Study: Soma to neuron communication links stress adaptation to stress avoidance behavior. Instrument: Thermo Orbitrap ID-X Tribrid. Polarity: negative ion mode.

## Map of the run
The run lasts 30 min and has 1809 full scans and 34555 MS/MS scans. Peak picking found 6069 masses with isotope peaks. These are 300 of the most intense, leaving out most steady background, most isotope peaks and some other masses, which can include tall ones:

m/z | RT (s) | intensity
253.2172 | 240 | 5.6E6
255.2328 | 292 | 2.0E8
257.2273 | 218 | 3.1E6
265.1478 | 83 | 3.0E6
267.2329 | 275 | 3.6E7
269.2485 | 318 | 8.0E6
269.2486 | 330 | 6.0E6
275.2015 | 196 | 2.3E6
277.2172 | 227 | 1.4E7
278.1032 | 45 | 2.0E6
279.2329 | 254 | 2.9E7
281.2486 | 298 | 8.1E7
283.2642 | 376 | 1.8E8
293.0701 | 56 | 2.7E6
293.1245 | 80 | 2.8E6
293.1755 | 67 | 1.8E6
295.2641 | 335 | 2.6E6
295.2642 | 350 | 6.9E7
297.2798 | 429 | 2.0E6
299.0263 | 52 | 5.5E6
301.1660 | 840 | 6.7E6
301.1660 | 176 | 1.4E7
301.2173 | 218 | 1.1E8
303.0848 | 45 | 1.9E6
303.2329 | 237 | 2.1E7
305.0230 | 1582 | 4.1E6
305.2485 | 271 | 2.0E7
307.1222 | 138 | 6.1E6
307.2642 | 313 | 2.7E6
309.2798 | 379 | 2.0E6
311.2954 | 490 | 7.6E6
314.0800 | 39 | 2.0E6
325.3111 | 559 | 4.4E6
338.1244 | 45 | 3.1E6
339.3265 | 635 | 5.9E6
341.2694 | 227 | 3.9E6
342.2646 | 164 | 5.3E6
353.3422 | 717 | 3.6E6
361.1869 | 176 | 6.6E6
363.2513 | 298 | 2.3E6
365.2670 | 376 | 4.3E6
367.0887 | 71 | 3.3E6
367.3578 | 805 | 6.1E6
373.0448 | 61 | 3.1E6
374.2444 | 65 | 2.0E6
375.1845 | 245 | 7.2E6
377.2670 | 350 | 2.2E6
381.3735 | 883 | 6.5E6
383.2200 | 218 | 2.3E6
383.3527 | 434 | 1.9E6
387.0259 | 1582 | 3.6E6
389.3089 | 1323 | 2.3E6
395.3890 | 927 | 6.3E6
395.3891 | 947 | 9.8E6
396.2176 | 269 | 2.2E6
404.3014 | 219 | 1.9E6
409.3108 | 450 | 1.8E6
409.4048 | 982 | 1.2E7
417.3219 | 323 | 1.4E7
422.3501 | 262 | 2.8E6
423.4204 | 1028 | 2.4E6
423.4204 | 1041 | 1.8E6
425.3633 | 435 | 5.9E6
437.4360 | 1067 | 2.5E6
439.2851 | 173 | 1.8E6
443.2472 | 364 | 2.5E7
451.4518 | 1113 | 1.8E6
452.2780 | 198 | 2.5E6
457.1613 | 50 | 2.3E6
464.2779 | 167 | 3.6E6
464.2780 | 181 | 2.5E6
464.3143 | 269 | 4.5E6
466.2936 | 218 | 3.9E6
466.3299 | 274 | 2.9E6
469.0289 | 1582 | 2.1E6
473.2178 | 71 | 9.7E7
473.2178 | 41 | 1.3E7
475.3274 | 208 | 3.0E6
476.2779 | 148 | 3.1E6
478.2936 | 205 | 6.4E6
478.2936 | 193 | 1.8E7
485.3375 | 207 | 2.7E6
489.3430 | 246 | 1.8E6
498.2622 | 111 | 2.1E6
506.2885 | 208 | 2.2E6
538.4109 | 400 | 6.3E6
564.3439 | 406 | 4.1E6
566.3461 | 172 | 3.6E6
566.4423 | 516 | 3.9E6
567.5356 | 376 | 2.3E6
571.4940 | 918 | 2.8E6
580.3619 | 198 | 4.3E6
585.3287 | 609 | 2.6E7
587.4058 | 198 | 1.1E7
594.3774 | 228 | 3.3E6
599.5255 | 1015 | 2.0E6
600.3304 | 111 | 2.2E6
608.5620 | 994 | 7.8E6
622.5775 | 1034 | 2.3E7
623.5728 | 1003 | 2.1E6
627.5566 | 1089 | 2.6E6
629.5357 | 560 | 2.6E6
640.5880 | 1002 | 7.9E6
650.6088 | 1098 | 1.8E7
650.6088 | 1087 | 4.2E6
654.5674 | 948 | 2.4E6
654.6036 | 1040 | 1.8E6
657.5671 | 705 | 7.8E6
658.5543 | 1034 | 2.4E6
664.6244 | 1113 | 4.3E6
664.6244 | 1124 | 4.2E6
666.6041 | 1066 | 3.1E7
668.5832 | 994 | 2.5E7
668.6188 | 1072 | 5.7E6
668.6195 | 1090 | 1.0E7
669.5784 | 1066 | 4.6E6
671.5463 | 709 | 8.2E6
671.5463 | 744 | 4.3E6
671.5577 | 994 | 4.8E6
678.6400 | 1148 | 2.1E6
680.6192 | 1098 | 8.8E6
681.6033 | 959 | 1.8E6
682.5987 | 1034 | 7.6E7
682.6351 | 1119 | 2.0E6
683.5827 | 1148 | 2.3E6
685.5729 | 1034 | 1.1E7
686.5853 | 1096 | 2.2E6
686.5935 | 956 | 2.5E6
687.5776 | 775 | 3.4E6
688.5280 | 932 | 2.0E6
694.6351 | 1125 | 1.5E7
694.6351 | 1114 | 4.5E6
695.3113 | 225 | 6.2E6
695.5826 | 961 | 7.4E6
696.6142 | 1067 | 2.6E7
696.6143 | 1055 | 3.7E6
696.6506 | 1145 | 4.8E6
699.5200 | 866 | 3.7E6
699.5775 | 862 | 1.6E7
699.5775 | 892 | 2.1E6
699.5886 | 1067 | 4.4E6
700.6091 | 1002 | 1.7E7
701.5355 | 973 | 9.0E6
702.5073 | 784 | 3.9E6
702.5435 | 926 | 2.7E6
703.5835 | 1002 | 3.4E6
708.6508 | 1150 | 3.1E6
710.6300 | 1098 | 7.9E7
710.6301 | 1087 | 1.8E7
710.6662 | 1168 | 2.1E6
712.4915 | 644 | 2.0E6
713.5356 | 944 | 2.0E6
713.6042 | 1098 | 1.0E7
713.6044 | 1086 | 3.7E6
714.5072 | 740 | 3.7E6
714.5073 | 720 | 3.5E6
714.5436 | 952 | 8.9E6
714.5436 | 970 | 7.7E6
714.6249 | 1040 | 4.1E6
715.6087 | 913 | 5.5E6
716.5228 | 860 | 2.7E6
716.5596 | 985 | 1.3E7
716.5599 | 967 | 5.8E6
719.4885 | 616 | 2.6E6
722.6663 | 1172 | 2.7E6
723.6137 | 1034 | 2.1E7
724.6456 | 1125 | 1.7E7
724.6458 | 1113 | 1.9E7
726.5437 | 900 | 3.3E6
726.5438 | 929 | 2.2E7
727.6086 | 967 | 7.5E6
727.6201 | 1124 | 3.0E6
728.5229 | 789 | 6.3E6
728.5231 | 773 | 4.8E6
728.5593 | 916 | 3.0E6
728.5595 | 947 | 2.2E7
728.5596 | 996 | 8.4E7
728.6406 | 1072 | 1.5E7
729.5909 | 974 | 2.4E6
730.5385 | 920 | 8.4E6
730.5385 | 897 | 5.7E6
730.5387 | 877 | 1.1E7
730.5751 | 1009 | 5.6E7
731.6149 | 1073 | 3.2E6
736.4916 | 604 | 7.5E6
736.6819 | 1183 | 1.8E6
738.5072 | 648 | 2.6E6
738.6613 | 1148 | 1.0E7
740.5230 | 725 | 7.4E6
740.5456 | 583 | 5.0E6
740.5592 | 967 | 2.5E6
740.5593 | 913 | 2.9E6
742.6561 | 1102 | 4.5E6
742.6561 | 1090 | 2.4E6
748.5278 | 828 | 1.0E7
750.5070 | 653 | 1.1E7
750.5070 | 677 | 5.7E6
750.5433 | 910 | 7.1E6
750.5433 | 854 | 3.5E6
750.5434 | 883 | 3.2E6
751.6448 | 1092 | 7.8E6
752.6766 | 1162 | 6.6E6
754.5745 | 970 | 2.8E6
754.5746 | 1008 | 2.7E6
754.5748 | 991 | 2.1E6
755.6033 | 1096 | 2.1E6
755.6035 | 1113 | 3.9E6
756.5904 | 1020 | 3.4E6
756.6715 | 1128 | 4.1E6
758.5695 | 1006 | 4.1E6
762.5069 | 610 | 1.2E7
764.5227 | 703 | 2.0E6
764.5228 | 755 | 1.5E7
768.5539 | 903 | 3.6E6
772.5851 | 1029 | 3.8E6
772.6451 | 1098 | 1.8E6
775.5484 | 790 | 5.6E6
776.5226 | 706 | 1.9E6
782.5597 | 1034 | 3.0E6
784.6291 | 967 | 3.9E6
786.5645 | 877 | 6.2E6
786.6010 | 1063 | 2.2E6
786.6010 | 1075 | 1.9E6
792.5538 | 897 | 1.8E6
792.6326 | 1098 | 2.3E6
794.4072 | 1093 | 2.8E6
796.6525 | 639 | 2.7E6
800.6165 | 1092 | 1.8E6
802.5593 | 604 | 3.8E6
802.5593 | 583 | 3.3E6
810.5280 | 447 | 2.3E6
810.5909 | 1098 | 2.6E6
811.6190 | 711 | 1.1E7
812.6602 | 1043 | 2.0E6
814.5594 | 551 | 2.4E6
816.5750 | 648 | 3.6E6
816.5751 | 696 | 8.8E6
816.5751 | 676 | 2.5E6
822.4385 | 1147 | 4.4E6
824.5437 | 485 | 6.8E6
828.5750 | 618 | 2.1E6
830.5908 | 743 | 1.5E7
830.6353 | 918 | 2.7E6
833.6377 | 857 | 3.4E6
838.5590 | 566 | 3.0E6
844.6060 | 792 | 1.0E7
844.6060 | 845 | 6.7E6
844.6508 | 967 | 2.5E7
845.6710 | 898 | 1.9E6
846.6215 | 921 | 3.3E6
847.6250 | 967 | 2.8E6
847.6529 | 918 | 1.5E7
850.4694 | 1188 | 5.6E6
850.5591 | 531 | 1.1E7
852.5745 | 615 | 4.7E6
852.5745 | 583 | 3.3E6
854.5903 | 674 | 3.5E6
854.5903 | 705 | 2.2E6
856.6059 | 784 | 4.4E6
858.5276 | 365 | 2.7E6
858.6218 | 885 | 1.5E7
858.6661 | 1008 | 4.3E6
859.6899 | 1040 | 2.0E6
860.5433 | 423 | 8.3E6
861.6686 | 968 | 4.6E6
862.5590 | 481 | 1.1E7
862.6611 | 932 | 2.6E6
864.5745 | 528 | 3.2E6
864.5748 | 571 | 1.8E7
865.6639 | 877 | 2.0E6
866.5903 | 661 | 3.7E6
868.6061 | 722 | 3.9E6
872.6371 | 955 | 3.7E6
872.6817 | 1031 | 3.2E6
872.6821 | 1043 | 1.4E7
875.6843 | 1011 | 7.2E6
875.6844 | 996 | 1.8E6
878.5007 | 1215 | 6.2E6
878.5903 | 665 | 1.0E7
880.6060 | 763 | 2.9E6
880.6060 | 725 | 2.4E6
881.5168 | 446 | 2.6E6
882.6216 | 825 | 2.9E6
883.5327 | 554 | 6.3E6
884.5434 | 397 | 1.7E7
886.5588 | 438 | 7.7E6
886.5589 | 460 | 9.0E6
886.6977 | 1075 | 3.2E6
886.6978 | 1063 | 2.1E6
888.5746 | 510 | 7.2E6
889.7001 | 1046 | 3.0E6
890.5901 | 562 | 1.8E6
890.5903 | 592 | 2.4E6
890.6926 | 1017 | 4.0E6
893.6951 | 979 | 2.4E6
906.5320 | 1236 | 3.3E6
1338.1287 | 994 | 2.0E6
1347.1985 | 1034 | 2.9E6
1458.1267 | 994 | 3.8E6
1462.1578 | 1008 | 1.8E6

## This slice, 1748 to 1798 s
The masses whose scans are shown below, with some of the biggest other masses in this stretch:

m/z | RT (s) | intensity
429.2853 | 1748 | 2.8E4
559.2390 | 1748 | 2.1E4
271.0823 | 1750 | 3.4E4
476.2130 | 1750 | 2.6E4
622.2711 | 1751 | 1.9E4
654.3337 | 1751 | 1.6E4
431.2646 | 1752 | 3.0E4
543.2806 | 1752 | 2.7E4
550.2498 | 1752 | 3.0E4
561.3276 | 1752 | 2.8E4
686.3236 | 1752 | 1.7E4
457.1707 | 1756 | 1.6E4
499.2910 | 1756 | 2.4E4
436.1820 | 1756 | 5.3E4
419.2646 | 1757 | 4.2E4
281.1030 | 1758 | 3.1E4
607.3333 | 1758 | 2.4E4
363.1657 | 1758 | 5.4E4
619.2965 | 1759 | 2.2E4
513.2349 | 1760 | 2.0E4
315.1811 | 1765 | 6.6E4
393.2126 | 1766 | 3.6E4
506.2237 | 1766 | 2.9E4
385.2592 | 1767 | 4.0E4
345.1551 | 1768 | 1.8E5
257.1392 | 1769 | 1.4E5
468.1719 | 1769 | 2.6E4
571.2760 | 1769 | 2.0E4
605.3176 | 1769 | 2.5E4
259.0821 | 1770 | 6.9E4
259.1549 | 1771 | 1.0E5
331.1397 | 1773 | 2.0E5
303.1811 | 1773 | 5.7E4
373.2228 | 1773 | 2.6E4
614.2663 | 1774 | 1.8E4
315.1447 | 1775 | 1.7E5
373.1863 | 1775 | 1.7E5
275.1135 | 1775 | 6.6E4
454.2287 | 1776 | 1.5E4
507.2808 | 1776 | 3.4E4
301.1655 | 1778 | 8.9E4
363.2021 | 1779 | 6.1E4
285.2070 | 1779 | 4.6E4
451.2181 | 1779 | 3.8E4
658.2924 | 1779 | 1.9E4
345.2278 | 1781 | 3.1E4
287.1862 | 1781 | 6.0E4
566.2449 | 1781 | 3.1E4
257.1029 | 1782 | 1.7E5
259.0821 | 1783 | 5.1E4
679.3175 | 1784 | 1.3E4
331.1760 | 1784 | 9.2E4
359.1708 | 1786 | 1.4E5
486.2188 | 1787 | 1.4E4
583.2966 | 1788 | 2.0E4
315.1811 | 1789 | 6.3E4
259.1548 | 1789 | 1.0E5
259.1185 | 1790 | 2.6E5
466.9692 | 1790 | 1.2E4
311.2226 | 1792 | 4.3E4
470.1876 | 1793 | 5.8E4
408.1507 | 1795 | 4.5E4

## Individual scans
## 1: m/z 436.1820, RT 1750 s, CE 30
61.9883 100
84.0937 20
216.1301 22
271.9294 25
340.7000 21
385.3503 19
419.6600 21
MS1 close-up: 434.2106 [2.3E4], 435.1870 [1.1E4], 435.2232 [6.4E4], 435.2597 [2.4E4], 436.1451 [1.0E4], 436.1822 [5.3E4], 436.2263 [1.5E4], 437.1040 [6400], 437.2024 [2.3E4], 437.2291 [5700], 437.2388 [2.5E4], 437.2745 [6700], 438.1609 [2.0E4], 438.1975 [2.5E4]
Best ion formula, uncertain: C18H30NO11-. Another ion of the same compound would help confirm this.

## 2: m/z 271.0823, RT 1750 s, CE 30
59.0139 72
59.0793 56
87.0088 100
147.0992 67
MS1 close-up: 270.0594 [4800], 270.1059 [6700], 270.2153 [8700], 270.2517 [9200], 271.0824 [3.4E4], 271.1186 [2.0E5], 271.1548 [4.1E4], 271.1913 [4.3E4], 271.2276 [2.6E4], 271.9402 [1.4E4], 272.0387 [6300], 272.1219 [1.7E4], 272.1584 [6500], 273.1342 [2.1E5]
Best ion formula, uncertain: C12H15O7-. The spectrum may be mixed.
Fragment ions:
- 87.0088 C3H3O3-
- 59.0139 C2H3O2-

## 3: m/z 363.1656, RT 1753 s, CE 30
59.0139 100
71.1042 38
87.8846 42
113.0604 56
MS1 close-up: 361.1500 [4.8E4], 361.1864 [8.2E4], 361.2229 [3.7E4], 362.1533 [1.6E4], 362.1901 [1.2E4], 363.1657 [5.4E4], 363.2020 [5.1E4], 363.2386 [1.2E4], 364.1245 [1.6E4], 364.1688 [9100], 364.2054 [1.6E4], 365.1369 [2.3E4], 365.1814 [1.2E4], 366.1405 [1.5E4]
The ion is C16H27O9-.
Fragment ions:
- 113.0604 C6H9O2-
- 59.0139 C2H3O2-

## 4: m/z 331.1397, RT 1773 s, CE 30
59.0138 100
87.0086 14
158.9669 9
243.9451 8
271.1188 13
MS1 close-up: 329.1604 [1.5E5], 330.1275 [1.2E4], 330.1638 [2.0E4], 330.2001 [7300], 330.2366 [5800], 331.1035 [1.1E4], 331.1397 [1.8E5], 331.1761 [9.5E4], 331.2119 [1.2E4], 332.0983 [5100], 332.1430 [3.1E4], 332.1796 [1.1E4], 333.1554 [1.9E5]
The ion is C15H23O8-.
Fragment ions:
- 271.1188 C13H19O6- (loss of C2H4O2)
- 87.0086 C3H3O3-
- 59.0138 C2H3O2-

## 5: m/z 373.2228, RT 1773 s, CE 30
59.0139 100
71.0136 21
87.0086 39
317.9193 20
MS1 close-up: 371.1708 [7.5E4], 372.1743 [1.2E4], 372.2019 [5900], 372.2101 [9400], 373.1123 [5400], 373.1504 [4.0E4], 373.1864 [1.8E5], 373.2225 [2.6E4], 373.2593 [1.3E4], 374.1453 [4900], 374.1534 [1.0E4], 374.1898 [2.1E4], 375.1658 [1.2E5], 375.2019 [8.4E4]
The ion is C19H33O7-.
Fragment ions:
- 87.0086 C3H3O3-
- 71.0136 C3H3O2-
- 59.0139 C2H3O2-

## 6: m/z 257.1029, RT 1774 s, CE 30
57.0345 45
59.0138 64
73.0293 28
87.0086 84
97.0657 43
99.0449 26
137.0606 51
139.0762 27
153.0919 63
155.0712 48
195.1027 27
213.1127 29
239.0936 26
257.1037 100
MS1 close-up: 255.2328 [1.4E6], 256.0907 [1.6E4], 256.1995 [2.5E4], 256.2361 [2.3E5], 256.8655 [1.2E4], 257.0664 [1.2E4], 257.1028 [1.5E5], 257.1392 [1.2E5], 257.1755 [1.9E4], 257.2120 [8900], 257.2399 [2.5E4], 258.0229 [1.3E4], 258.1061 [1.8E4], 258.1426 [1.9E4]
The ion is C12H17O6-.
Fragment ions:
- 257.1037 C12H17O6- precursor
- 213.1127 C11H17O4- (loss of CO2)
- 195.1027 C11H15O3- (loss of CH2O3)
- 155.0712 C8H11O3-
- 153.0919 C9H13O2-
- 139.0762 C8H11O2-
- 137.0606 C8H9O2-
- 99.0449 C5H7O2-
- 97.0657 C6H9O-
- 87.0086 C3H3O3-
- 73.0293 C3H5O2-
- 59.0138 C2H3O2-
- 57.0345 C3H5O-

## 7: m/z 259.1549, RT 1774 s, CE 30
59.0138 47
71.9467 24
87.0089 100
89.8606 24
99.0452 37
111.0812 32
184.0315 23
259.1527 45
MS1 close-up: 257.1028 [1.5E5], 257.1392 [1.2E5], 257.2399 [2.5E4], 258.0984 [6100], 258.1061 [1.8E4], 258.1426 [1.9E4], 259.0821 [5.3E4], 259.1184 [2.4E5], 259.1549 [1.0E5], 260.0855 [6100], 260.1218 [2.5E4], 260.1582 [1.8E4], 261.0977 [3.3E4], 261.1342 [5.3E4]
The ion is C13H23O5-.
Fragment ions:
- 259.1527 C13H23O5- precursor
- 111.0812 C7H11O-
- 99.0452 C5H7O2-
- 87.0089 C3H3O3-
- 59.0138 C2H3O2-

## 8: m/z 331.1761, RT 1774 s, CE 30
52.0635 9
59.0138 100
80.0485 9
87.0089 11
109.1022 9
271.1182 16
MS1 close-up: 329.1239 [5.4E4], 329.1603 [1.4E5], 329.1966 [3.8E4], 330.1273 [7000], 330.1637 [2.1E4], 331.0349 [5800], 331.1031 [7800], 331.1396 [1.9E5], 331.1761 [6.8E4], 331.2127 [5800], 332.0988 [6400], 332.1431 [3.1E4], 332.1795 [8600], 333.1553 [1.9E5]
The ion is C16H27O7-.
Fragment ions:
- 271.1182 C13H19O6- (loss of C3H8O)
- 109.1022 C8H13-
- 87.0089 C3H3O3-
- 59.0138 C2H3O2-

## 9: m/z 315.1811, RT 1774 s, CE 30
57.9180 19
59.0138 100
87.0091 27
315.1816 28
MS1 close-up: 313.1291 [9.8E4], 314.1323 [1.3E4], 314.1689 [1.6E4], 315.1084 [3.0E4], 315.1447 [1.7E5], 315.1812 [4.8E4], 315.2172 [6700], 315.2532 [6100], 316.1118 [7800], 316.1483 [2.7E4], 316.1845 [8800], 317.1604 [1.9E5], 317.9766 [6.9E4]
The ion is C16H27O6-.
Fragment ions:
- 315.1816 C16H27O6- precursor
- 87.0091 C3H3O3-
- 59.0138 C2H3O2-

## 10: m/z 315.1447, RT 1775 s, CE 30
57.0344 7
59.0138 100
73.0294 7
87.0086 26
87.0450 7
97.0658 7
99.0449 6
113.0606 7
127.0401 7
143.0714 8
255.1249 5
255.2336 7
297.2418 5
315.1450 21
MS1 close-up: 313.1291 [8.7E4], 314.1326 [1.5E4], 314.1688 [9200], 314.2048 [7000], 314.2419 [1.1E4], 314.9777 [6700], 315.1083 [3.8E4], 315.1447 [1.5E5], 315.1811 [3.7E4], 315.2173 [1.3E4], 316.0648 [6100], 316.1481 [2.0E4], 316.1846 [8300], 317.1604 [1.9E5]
Best ion formula, uncertain: C15H23O7-.
Fragment ions:
- 315.1450 C15H23O7- precursor
- 143.0714 C7H11O3-
- 127.0401 C6H7O3-
- 113.0606 C6H9O2-
- 99.0449 C5H7O2-
- 97.0658 C6H9O-
- 87.0450 C4H7O2-
- 87.0086 C3H3O3-
- 73.0294 C3H5O2-
- 59.0138 C2H3O2-
- 57.0344 C3H5O-

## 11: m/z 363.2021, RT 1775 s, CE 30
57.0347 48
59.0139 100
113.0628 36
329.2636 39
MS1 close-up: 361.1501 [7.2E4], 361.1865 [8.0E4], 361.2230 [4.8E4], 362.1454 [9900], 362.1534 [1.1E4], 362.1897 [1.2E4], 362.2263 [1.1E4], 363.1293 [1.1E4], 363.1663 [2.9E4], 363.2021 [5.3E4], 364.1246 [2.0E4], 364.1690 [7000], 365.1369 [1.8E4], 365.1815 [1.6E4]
The ion is C17H31O8-.
Fragment ions:
- 59.0139 C2H3O2-
- 57.0347 C3H5O-

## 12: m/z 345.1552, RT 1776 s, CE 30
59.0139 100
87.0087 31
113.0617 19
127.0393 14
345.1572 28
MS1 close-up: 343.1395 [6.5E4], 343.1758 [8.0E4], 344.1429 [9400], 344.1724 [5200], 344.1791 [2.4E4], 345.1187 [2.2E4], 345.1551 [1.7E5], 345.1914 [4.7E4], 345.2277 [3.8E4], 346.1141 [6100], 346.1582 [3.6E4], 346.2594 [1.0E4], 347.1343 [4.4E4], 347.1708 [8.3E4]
The ion is C16H25O8-.
Fragment ions:
- 345.1572 C16H25O8- precursor
- 127.0393 C6H7O3-
- 113.0617 C6H9O2-
- 87.0087 C3H3O3-
- 59.0139 C2H3O2-

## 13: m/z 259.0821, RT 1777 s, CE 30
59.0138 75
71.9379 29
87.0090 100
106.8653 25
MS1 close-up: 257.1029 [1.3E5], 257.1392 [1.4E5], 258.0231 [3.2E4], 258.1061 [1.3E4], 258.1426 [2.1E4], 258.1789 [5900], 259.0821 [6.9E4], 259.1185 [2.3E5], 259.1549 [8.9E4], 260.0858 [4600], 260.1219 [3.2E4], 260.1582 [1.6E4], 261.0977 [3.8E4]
The ion is C11H15O7-.
Fragment ions:
- 87.0090 C3H3O3-
- 59.0138 C2H3O2-
Possible structures for C11H16O7 [M-H]- (probability):
- CC(=O)C1(O)OC(C)C(O)(C(C)=O)C1(O)C(C)=O (0.09)
- CC(=O)OC1C(C)OC(O)(C(C)=O)C1(O)C(C)=O (0.06)
- other (0.85)

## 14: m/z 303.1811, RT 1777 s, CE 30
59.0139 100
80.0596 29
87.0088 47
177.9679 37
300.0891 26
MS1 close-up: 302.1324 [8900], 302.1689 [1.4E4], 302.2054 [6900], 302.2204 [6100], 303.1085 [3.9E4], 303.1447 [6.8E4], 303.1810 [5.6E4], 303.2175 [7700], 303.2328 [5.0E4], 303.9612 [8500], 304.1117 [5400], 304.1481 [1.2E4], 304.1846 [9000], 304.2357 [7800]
The ion is C15H27O6-.
Fragment ions:
- 87.0088 C3H3O3-
- 59.0139 C2H3O2-

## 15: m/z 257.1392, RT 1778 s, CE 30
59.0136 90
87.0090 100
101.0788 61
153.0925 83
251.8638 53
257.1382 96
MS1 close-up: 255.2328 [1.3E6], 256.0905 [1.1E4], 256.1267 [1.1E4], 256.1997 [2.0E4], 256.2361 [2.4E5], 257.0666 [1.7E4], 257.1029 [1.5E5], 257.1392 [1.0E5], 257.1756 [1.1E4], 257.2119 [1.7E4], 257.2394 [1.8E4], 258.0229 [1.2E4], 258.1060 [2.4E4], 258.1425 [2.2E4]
The ion is C13H21O5-.
Fragment ions:
- 257.1382 C13H21O5- precursor
- 153.0925 C9H13O2-
- 87.0090 C3H3O3-
- 59.0136 C2H3O2-

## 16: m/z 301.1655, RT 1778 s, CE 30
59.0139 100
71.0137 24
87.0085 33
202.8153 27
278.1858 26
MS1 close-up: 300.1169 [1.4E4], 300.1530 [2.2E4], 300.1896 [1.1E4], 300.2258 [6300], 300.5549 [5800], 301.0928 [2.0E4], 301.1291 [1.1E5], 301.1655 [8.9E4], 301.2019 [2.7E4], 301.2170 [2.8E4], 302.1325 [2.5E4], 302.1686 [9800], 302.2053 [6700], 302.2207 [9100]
The ion is C15H25O6-.
Fragment ions:
- 87.0085 C3H3O3-
- 71.0137 C3H3O2-
- 59.0139 C2H3O2-

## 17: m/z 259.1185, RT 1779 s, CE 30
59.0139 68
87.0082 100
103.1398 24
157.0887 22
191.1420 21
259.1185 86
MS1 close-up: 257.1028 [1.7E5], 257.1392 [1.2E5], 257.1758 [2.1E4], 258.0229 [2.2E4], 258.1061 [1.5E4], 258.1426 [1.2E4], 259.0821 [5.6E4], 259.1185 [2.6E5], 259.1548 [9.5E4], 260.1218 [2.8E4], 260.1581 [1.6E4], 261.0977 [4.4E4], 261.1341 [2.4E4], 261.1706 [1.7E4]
The ion is C12H19O6-.
Fragment ions:
- 259.1185 C12H19O6- precursor
- 87.0082 C3H3O3-
- 59.0139 C2H3O2-

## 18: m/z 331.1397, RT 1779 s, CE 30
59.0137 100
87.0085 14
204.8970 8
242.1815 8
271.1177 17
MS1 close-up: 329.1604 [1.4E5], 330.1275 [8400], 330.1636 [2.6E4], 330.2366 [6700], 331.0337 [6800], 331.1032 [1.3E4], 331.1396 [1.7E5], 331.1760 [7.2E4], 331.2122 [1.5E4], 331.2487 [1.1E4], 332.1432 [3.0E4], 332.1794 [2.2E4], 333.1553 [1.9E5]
The ion is C15H23O8-.
Fragment ions:
- 271.1177 C13H19O6- (loss of C2H4O2)
- 87.0085 C3H3O3-
- 59.0137 C2H3O2-

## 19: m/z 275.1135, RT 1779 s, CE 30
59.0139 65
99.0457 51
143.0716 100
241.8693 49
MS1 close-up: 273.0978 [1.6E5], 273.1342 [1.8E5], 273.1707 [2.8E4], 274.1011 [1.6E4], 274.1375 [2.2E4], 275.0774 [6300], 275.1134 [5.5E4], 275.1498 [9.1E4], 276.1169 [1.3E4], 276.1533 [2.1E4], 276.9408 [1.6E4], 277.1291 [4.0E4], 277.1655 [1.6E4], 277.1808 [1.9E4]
The ion is C12H19O7-.
Fragment ions:
- 143.0716 C7H11O3-
- 99.0457 C5H7O2-
- 59.0139 C2H3O2-

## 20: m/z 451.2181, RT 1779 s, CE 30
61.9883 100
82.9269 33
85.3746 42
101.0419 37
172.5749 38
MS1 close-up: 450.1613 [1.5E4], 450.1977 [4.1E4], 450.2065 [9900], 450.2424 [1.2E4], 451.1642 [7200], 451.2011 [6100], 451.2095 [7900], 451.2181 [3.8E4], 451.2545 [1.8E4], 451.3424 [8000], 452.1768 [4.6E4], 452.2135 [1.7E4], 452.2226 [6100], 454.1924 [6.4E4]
Best ion formula, uncertain: C20H35O11-. Another ion of the same compound would help confirm this. Some main peaks are unassigned, so the spectrum may be mixed. The spectrum may be mixed.

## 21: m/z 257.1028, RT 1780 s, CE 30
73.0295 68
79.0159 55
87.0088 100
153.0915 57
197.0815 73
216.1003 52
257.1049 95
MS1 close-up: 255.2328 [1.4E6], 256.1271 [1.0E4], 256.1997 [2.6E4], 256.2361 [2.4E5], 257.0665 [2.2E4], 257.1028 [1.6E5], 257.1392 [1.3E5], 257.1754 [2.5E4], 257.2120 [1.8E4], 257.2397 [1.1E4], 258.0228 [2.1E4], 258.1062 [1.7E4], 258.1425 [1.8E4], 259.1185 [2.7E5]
The ion is C12H17O6-.
Fragment ions:
- 257.1049 C12H17O6- precursor
- 197.0815 C10H13O4- (loss of C2H4O2)
- 153.0915 C9H13O2-
- 87.0088 C3H3O3-
- 73.0295 C3H5O2-

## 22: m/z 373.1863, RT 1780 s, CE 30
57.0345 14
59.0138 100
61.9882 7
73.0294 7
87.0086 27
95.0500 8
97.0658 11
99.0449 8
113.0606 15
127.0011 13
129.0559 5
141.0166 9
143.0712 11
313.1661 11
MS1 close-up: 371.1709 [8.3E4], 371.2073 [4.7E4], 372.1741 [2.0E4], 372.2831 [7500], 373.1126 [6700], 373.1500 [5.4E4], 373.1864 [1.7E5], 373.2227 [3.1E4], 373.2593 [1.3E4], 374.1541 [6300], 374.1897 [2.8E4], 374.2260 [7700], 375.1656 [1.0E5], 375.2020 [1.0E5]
The ion is C18H29O8-.
Fragment ions:
- 313.1661 C16H25O6- (loss of C2H4O2)
- 143.0712 C7H11O3-
- 129.0559 C6H9O3-
- 113.0606 C6H9O2-
- 99.0449 C5H7O2-
- 97.0658 C6H9O-
- 95.0500 C6H7O-
- 87.0086 C3H3O3-
- 73.0294 C3H5O2-
- 59.0138 C2H3O2-
- 57.0345 C3H5O-

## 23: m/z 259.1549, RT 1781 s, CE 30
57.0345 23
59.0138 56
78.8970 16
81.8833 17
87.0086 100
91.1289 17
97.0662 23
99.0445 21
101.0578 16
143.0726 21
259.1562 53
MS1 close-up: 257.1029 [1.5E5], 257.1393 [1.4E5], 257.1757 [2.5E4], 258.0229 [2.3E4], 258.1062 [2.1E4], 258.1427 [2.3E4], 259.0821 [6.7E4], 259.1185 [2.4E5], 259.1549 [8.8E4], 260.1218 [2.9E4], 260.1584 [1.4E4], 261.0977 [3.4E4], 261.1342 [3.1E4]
The ion is C13H23O5-.
Fragment ions:
- 259.1562 C13H23O5- precursor
- 99.0445 C5H7O2-
- 97.0662 C6H9O-
- 87.0086 C3H3O3-
- 59.0138 C2H3O2-
- 57.0345 C3H5O-

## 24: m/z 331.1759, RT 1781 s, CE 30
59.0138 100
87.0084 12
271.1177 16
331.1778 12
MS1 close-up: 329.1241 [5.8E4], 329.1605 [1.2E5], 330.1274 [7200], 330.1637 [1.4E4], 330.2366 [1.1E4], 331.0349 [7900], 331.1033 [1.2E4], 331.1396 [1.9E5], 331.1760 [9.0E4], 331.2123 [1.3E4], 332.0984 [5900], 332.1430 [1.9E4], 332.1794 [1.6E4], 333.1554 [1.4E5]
The ion is C16H27O7-.
Fragment ions:
- 331.1778 C16H27O7- precursor
- 271.1177 C13H19O6- (loss of C3H8O)
- 87.0084 C3H3O3-
- 59.0138 C2H3O2-

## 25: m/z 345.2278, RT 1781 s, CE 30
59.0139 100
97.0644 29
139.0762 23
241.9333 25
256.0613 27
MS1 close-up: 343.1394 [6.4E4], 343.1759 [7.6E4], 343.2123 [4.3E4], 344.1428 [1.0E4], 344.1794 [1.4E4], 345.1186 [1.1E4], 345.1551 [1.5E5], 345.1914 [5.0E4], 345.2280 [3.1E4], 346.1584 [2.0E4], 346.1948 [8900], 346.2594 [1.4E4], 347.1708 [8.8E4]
The ion is C18H33O6-.
Fragment ions:
- 139.0762 C8H11O2-
- 59.0139 C2H3O2-

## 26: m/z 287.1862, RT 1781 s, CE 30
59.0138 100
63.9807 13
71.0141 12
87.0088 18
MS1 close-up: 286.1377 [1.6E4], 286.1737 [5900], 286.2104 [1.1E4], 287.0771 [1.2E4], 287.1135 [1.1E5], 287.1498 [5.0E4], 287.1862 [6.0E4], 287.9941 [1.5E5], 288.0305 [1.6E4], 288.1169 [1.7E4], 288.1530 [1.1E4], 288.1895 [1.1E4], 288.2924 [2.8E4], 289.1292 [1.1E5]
The ion is C15H27O5-.
Fragment ions:
- 87.0088 C3H3O3-
- 71.0141 C3H3O2-
- 59.0138 C2H3O2-

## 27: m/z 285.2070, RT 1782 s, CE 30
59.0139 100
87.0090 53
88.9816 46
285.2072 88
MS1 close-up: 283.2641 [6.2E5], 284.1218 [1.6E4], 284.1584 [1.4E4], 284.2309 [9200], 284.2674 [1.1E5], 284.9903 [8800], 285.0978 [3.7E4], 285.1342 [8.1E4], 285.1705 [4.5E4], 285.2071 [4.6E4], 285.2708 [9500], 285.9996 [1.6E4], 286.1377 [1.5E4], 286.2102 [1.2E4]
The ion is C16H29O4-.
Fragment ions:
- 285.2072 C16H29O4- precursor
- 87.0090 C3H3O3-
- 59.0139 C2H3O2-

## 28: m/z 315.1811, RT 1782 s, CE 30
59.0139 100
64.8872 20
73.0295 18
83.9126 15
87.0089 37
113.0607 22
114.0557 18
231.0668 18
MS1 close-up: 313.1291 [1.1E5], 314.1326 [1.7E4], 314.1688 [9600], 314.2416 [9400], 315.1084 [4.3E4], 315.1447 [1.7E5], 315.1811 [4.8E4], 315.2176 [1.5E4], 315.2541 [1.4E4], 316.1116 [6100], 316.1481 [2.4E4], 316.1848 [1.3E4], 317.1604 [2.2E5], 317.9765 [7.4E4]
The ion is C16H27O6-.
Fragment ions:
- 113.0607 C6H9O2-
- 87.0089 C3H3O3-
- 73.0295 C3H5O2-
- 59.0139 C2H3O2-

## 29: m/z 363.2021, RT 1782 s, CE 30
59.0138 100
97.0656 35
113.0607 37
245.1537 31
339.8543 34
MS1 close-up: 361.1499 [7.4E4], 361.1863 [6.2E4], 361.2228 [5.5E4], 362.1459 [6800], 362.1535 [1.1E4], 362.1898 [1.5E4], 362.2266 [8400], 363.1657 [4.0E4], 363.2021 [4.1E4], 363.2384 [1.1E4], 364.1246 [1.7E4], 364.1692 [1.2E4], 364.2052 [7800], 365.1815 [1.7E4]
The ion is C17H31O8-.
Fragment ions:
- 245.1537 C16H21O2-
- 113.0607 C6H9O2-
- 97.0656 C6H9O-
- 59.0138 C2H3O2-

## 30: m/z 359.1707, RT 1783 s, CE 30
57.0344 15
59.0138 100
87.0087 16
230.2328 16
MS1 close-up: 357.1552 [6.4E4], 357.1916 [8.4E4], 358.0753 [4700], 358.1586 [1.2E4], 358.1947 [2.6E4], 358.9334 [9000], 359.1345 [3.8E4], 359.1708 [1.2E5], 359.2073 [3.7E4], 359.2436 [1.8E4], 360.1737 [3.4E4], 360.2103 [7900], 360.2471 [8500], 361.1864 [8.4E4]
The ion is C17H27O8-.
Fragment ions:
- 87.0087 C3H3O3-
- 59.0138 C2H3O2-
- 57.0344 C3H5O-

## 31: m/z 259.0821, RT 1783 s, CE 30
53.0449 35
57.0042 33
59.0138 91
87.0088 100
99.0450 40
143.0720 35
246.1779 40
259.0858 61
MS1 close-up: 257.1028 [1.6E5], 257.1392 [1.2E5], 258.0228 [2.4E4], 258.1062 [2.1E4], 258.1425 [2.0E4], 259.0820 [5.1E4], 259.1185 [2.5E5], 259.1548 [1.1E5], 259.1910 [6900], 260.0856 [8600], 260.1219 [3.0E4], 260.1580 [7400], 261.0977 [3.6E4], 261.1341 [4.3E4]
The ion is C11H15O7-.
Fragment ions:
- 143.0720 C7H11O3-
- 99.0450 C5H7O2-
- 87.0088 C3H3O3-
- 59.0138 C2H3O2-

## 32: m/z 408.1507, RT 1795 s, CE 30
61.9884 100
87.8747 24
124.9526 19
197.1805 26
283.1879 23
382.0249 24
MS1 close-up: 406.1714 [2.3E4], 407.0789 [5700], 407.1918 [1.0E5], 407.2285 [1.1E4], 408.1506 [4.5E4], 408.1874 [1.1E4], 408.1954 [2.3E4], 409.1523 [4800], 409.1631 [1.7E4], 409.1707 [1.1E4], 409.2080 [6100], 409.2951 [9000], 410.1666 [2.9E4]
Tentative formulas, best first: C16H26NO11-, score 0.31.

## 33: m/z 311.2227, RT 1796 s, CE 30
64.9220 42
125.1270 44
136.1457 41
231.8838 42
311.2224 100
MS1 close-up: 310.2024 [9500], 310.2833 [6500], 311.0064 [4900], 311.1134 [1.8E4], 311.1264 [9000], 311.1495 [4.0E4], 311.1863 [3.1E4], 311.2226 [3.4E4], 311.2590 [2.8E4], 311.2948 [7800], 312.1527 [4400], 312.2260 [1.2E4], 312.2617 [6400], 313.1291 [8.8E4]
The ion is C18H31O4-. A better scan would help confirm this. The spectrum may be mixed.

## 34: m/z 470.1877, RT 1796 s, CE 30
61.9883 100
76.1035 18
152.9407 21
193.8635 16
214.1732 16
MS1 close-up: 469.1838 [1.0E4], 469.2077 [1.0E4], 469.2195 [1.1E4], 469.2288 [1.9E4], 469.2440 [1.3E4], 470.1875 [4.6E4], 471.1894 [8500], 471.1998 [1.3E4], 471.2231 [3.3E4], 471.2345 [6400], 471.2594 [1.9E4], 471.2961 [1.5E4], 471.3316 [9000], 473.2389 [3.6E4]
Tentative formulas, best first: C18H32NO13-, score 0.34.

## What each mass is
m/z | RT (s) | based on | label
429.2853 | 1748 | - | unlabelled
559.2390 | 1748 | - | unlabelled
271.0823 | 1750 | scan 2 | tentatively C12H15O7- (the spectrum may be mixed)
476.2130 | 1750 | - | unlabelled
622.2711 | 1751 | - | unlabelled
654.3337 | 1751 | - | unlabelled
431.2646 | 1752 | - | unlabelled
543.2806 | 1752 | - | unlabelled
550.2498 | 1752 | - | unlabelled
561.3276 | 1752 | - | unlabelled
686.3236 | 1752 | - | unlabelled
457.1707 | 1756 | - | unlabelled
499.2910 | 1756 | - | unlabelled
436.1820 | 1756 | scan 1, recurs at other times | tentatively C18H30NO11- (perhaps background, or a peak's tail)
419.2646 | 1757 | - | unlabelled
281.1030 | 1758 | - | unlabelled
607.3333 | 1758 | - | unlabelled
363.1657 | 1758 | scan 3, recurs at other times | C16H27O9- (perhaps background, or a peak's tail)
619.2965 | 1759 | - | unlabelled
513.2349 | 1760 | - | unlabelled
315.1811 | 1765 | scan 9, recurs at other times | C16H27O6- (perhaps background, or a peak's tail)
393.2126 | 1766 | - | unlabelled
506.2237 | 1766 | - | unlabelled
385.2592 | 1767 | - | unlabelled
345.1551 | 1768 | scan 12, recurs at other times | C16H25O8- (perhaps background, or a peak's tail)
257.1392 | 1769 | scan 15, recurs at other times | C13H21O5- (perhaps background, or a peak's tail)
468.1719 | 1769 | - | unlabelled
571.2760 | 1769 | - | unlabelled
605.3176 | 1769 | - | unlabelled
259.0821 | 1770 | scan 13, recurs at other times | C11H15O7- (perhaps background, or a peak's tail)
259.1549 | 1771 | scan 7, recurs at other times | C13H23O5- (perhaps background, or a peak's tail)
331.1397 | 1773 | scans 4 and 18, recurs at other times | C15H23O8- (perhaps background, or a peak's tail)
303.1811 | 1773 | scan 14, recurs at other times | C15H27O6- (perhaps background, or a peak's tail)
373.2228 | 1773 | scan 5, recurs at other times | C19H33O7- (perhaps background, or a peak's tail)
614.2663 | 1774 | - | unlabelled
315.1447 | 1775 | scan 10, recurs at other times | tentatively C15H23O7- (perhaps background, or a peak's tail)
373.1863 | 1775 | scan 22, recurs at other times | C18H29O8- (perhaps background, or a peak's tail)
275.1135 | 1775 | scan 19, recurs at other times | C12H19O7- (perhaps background, or a peak's tail)
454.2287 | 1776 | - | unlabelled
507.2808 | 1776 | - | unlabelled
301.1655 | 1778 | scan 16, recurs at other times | C15H25O6- (perhaps background, or a peak's tail)
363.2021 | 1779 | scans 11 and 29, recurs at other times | C17H31O8- (perhaps background, or a peak's tail)
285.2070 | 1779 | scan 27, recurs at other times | C16H29O4- (perhaps background, or a peak's tail)
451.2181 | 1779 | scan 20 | tentatively C20H35O11- (the spectrum may be mixed)
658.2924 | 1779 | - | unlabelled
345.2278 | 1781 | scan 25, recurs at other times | C18H33O6- (perhaps background, or a peak's tail)
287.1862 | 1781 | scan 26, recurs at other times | C15H27O5- (perhaps background, or a peak's tail)
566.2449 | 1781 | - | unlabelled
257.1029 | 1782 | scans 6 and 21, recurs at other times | C12H17O6- (perhaps background, or a peak's tail)
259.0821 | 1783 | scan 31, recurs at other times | C11H15O7- (perhaps background, or a peak's tail)
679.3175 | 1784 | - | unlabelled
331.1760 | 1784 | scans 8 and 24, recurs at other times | C16H27O7- (perhaps background, or a peak's tail)
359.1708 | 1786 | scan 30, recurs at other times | C17H27O8- (perhaps background, or a peak's tail)
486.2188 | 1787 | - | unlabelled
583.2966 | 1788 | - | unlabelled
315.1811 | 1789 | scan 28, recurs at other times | C16H27O6- (perhaps background, or a peak's tail)
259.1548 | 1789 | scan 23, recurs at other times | C13H23O5- (perhaps background, or a peak's tail)
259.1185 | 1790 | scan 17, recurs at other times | C12H19O6- (perhaps background, or a peak's tail)
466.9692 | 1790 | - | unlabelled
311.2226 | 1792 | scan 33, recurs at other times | probably C18H31O4- (the spectrum may be mixed) (perhaps background, or a peak's tail)
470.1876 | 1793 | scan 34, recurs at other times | unlabelled (perhaps background, or a peak's tail)
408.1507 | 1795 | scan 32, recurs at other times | unlabelled (perhaps background, or a peak's tail)